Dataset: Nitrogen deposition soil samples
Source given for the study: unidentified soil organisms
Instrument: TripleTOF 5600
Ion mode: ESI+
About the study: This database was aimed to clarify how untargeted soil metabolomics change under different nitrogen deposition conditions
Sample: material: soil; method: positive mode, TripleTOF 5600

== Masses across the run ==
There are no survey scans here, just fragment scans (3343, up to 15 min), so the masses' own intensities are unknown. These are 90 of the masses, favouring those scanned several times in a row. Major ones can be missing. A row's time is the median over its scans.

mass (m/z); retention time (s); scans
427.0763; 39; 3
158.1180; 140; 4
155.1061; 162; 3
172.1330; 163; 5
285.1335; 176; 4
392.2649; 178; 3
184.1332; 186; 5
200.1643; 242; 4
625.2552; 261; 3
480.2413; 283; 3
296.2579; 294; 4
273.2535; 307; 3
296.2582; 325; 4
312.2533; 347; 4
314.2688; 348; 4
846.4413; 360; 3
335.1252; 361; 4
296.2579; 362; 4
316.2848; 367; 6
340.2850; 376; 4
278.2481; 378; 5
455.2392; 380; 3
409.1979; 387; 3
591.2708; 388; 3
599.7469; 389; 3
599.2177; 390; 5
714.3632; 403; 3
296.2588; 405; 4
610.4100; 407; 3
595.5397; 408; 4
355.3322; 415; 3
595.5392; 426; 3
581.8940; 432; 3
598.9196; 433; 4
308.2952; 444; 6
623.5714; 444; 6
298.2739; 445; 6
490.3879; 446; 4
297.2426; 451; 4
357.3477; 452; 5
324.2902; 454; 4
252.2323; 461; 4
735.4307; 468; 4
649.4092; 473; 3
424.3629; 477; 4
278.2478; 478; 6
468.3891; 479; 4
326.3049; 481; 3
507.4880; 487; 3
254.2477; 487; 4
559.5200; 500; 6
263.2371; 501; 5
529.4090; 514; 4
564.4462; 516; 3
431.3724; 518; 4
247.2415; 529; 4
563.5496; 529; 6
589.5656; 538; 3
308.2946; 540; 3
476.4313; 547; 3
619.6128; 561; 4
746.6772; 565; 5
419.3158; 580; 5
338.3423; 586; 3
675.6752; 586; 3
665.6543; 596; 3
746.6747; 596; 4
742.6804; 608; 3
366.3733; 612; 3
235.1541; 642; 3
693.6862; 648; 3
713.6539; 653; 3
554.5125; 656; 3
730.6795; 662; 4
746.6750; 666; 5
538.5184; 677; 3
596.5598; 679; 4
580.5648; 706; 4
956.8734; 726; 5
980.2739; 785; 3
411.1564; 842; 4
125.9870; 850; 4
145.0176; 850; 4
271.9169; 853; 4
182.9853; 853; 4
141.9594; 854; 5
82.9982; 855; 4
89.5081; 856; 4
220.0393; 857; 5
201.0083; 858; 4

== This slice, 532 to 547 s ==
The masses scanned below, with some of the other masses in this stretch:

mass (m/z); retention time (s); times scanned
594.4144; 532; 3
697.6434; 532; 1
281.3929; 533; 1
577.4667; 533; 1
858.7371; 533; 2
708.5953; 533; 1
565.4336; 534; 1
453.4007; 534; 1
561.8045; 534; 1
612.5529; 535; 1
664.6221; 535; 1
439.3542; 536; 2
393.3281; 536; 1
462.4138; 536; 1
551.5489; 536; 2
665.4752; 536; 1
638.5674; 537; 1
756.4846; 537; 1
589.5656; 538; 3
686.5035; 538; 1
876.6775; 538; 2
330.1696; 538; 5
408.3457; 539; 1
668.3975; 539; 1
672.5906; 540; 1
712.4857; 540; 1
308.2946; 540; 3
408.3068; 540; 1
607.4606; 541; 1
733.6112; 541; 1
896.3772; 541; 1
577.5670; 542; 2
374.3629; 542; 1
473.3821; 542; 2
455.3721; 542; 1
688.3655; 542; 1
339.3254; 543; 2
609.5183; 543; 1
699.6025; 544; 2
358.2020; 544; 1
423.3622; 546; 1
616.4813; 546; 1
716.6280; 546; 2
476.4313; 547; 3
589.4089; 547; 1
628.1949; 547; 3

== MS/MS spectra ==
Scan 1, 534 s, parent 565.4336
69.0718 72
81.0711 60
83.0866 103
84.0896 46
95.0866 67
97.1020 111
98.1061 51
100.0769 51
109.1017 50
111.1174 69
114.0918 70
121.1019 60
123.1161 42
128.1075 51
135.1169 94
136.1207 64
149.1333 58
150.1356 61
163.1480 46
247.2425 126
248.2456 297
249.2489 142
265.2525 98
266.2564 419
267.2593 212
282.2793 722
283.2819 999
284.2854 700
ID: Low-mass fragments fit 149.1333 C11H17+, 135.1169 C10H15+, 128.1075 C7H14NO+, 121.1019 C9H13+, 114.0918 C6H12NO+, 111.1174 C8H15+, 109.1017 C8H13+, 97.1020 C7H13+, 95.0866 C7H11+, 83.0866 C6H11+.

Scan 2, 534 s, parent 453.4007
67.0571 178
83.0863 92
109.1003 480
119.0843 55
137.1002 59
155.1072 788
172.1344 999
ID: Low-mass fragments fit 172.1344 C9H18NO2+, 155.1072 C9H15O2+, 83.0863 C6H11+.

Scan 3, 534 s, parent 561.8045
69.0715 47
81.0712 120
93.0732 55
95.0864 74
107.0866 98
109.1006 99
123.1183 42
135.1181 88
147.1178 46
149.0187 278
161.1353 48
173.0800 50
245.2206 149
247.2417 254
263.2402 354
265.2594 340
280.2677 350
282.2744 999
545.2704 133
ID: Low-mass fragments fit 109.1006 C8H13+, 107.0866 C8H11+, 95.0864 C7H11+.

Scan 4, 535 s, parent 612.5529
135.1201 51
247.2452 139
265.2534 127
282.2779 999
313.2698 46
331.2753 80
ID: Ion formula probably C37H74NO5+. A better scan would help confirm this. Estimated probability 0.81.
Peak formulas, by exact mass:
- 282.2779 C18H36NO+
- 265.2534 C18H33O+

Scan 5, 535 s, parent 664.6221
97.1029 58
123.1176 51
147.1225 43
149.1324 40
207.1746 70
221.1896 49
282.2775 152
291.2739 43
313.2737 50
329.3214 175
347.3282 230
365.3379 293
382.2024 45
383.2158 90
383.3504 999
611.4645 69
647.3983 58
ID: Composition C42H82NO4+; not identified further. Another ion of the same compound would help confirm this. Estimated probability 0.90.
Peak formulas, by exact mass:
- 383.3504 C24H47O3+
- 329.3214 C24H41+
- 313.2737 C19H37O3+
- 282.2775 C18H36NO+
- 221.1896 C15H25O+
- 207.1746 C14H23O+
- 149.1324 C11H17+
- 123.1176 C9H15+

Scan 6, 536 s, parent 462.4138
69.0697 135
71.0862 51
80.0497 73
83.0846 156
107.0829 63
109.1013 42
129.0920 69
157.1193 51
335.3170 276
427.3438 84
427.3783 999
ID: A weak lead: MG 23:0;O, C26H52O5, [M+NH4]+. Estimated probability 0.56.
Peak formulas, by exact mass:
- 427.3783 C26H51O4+ loss of H2O + NH3
- 129.0920 C7H13O2+
- 109.1013 C8H13+
- 83.0846 C6H11+
- 71.0862 C5H11+
- 69.0697 C5H9+

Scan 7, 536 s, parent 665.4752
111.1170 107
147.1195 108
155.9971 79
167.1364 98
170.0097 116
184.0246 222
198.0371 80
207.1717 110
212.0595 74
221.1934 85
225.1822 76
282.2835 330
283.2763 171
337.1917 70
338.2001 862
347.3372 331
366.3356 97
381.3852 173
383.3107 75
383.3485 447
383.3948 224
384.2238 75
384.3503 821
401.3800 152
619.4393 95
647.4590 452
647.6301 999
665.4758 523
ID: Low-mass fragments fit 170.0097 C6H4NO5+, 111.1170 C8H15+.

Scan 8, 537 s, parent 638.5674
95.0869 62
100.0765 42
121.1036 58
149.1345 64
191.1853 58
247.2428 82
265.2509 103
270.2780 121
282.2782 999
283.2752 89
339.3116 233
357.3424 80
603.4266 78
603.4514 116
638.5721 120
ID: Ion formula probably C39H76NO5+. A better scan would help confirm this. Estimated probability 0.77.
Peak formulas, by exact mass:
- 638.5721 C39H76NO5+ precursor
- 282.2782 C18H36NO+
- 270.2780 C17H36NO+
- 247.2428 C18H31+
- 100.0765 C5H10NO+

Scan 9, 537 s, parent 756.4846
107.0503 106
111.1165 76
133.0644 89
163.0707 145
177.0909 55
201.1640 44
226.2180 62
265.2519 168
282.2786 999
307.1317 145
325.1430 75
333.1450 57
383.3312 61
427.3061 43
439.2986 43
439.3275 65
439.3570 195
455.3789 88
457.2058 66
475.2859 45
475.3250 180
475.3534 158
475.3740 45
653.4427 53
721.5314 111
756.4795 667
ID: Low-mass fragments fit 111.1165 C8H15+, 107.0503 C7H7O+.

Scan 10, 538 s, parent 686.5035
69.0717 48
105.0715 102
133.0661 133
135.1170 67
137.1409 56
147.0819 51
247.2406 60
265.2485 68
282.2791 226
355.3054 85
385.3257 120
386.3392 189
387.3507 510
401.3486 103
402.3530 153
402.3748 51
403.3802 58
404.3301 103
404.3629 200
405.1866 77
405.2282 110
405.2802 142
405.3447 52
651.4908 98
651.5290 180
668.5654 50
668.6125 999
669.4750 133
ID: Mass differences fit NH3 to 669.4750. Low-mass fragments fit 135.1170 C10H15+.

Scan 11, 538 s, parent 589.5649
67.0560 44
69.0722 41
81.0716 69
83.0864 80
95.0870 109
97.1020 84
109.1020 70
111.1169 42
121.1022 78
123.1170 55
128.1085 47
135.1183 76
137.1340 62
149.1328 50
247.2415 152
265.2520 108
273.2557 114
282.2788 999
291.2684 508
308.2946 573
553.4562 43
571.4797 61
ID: Ion C38H73N2O2+, likely [M+H]+ of C38H72N2O2; structure open. Estimated probability 0.71.
Peak formulas, by exact mass:
- 308.2946 C20H38NO+
- 291.2684 C20H35O+
- 282.2788 C18H36NO+
- 273.2557 C15H33N2O2+
- 265.2520 C18H33O+
- 247.2415 C18H31+
- 149.1328 C11H17+
- 123.1170 C9H15+
- 121.1022 C9H13+
- 111.1169 C8H15+
- 109.1020 C8H13+
- 97.1020 C7H13+
- 83.0864 C6H11+

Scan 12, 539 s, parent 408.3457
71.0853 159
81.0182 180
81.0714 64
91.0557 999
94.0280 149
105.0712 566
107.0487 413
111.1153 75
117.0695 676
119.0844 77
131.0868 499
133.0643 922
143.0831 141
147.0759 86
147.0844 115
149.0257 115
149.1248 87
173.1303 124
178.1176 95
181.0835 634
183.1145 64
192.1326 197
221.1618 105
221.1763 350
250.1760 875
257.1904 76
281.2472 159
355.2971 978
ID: Low-mass fragments fit 147.0759 C5H11N2O3+, 117.0695 C9H9+, 71.0853 C5H11+.

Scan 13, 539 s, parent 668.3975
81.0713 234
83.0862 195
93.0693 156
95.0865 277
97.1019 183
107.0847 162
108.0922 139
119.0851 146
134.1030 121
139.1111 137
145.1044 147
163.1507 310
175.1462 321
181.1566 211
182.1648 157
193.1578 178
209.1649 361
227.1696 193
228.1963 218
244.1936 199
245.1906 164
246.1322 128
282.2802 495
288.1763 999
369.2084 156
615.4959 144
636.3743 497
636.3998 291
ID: Mass differences fit CH4O to 636.3743. Low-mass fragments fit 119.0851 C9H11+, 97.1019 C7H13+, 95.0865 C7H11+, 93.0693 C7H9+, 83.0862 C6H11+.

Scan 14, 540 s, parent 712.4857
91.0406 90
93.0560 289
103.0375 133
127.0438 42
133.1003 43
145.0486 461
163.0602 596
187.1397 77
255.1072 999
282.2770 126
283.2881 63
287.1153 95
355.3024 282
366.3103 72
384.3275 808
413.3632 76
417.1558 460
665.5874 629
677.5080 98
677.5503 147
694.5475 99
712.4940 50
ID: Ion formula probably C35H70NO13+. Estimated probability 0.53.
Peak formulas, by exact mass:
- 413.3632 C25H49O4+
- 384.3275 C26H42NO+
- 255.1072 C9H19O8+
- 163.0602 C6H11O5+
- 145.0486 C6H9O4+
- 133.1003 C10H13+

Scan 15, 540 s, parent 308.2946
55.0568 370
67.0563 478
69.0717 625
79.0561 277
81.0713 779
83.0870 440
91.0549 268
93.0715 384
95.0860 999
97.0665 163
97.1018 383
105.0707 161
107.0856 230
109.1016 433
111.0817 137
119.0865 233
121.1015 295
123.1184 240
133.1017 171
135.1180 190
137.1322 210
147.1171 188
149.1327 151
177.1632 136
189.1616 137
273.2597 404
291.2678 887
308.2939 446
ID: Composition C20H38NO+; not identified further. Estimated probability 1.00.
Peak formulas, by exact mass:
- 308.2939 C20H38NO+ precursor
- 291.2678 C20H35O+ loss of NH3
- 273.2597 C20H33+ loss of H2O + NH3
- 177.1632 C13H21+
- 149.1327 C11H17+
- 147.1171 C11H15+
- 137.1322 C10H17+
- 135.1180 C10H15+
- 133.1017 C10H13+
- 121.1015 C9H13+
- 119.0865 C9H11+
- 109.1016 C8H13+
- 107.0856 C8H11+
- 105.0707 C8H9+
- 97.1018 C7H13+
- 95.0860 C7H11+
- 91.0549 C7H7+

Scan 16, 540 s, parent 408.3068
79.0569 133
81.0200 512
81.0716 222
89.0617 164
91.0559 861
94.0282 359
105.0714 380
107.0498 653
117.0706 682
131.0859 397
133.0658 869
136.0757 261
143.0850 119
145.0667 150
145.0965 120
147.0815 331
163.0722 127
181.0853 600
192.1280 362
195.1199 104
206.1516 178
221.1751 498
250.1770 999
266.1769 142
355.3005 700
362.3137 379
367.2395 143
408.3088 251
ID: Low-mass fragments fit 145.0965 C6H13N2O2+, 143.0850 C11H11+, 131.0859 C10H11+, 117.0706 C9H9+, 107.0498 C7H7O+.

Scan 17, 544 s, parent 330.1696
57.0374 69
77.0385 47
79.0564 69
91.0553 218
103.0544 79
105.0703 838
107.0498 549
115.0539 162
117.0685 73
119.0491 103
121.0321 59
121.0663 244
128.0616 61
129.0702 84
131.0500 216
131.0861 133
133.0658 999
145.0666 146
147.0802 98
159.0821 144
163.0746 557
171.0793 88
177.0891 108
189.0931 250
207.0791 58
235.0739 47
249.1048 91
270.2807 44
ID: Tentatively c1cc(OCC2CO2)ccc1Cc1ccc(OCC2CO2)cc1 or a related isomer (C19H20O4, [M+NH4]+). Estimated probability 0.56. Class: Benzene and substituted derivatives.
Structure candidates for C19H20O4 [M+NH4]+, most likely first:
- c1cc(OCC2CO2)ccc1Cc1ccc(OCC2CO2)cc1: 0.30
- c1ccc(OCC2CO2)c(Cc2ccccc2OCC2CO2)c1: 0.12
- c1ccc(OCC2CO2)c(Cc2ccc(OCC3CO3)cc2)c1: 0.07
- not listed: 0.51
Peak formulas, by exact mass:
- 163.0746 C10H11O2+
- 147.0802 C10H11O+
- 133.0658 C9H9O+
- 131.0861 C10H11+
- 131.0500 C9H7O+
- 129.0702 C10H9+
- 119.0491 C8H7O+
- 115.0539 C9H7+
- 107.0498 C7H7O+
- 105.0703 C8H9+
- 103.0544 C8H7+
- 91.0553 C7H7+
- 77.0385 C6H5+

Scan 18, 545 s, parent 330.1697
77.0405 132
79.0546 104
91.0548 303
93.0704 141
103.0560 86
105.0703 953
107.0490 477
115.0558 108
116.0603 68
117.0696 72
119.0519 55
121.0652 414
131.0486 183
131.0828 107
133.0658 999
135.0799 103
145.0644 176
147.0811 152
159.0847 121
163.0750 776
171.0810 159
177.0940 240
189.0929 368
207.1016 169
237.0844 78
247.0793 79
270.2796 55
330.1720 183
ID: Tentative: 2,2`-{Methylenebis[(4,1-phenylene)oxymethylene]}bis(oxirane) (C19H20O4, [M+NH4]+), C1(COc2ccc(Cc3ccc(OCC4CO4)cc3)cc2)CO1, or a close isomer.
Peak formulas, by exact mass:
- 330.1720 C19H24NO4+ precursor
- 171.0810 C12H11O+
- 163.0750 C10H11O2+
- 147.0811 C10H11O+
- 145.0644 C10H9O+
- 133.0658 C9H9O+
- 121.0652 C8H9O+
- 117.0696 C9H9+
- 107.0490 C7H7O+
- 93.0704 C7H9+
- 91.0548 C7H7+
- 79.0546 C6H7+

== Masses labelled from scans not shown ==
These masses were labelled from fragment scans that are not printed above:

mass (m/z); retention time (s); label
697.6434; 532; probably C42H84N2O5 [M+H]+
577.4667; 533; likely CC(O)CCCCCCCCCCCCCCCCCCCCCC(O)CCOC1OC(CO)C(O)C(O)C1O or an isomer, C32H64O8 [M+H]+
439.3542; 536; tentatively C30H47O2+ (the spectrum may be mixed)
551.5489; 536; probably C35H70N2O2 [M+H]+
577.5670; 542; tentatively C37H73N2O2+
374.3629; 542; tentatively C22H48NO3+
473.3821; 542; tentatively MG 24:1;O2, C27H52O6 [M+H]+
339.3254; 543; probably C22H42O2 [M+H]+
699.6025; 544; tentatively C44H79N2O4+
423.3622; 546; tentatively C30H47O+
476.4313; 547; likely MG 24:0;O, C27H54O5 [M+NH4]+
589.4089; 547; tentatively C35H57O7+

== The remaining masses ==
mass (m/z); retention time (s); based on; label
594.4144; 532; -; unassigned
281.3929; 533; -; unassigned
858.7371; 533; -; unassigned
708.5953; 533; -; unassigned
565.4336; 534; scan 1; unassigned
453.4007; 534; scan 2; unassigned
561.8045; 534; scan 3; unassigned
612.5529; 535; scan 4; tentatively C37H74NO5+
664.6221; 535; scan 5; probably C42H82NO4+
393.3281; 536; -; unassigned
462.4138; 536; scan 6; tentatively MG 23:0;O, C26H52O5 [M+NH4]+
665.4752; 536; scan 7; unassigned
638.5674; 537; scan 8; tentatively C39H76NO5+
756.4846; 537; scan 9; unassigned
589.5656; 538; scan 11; probably C38H72N2O2 [M+H]+
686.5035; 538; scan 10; unassigned
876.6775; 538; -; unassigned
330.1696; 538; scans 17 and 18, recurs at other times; tentatively c1cc(OCC2CO2)ccc1Cc1ccc(OCC2CO2)cc1 or an isomer, C19H20O4 [M+NH4]+, usually a lab contaminant (perhaps background, or a peak's tail)
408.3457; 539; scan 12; unassigned
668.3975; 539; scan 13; unassigned
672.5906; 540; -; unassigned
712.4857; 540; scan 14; tentatively C35H70NO13+
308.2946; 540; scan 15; C20H38NO+
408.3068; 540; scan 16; unassigned
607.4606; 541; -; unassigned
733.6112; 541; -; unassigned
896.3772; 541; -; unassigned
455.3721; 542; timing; probably [M+H-H2O]+ of the molecule that gives 473.3821 (tentatively MG 24:1;O2)
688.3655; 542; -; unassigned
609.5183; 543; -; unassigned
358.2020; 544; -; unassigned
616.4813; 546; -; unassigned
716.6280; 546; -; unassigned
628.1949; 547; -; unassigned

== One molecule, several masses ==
- At 542 s, 2 masses probably come from one molecule, tentatively MG 24:1;O2 (C27H52O6): 473.3821 [M+H]+ and 455.3721 [M+H-H2O]+.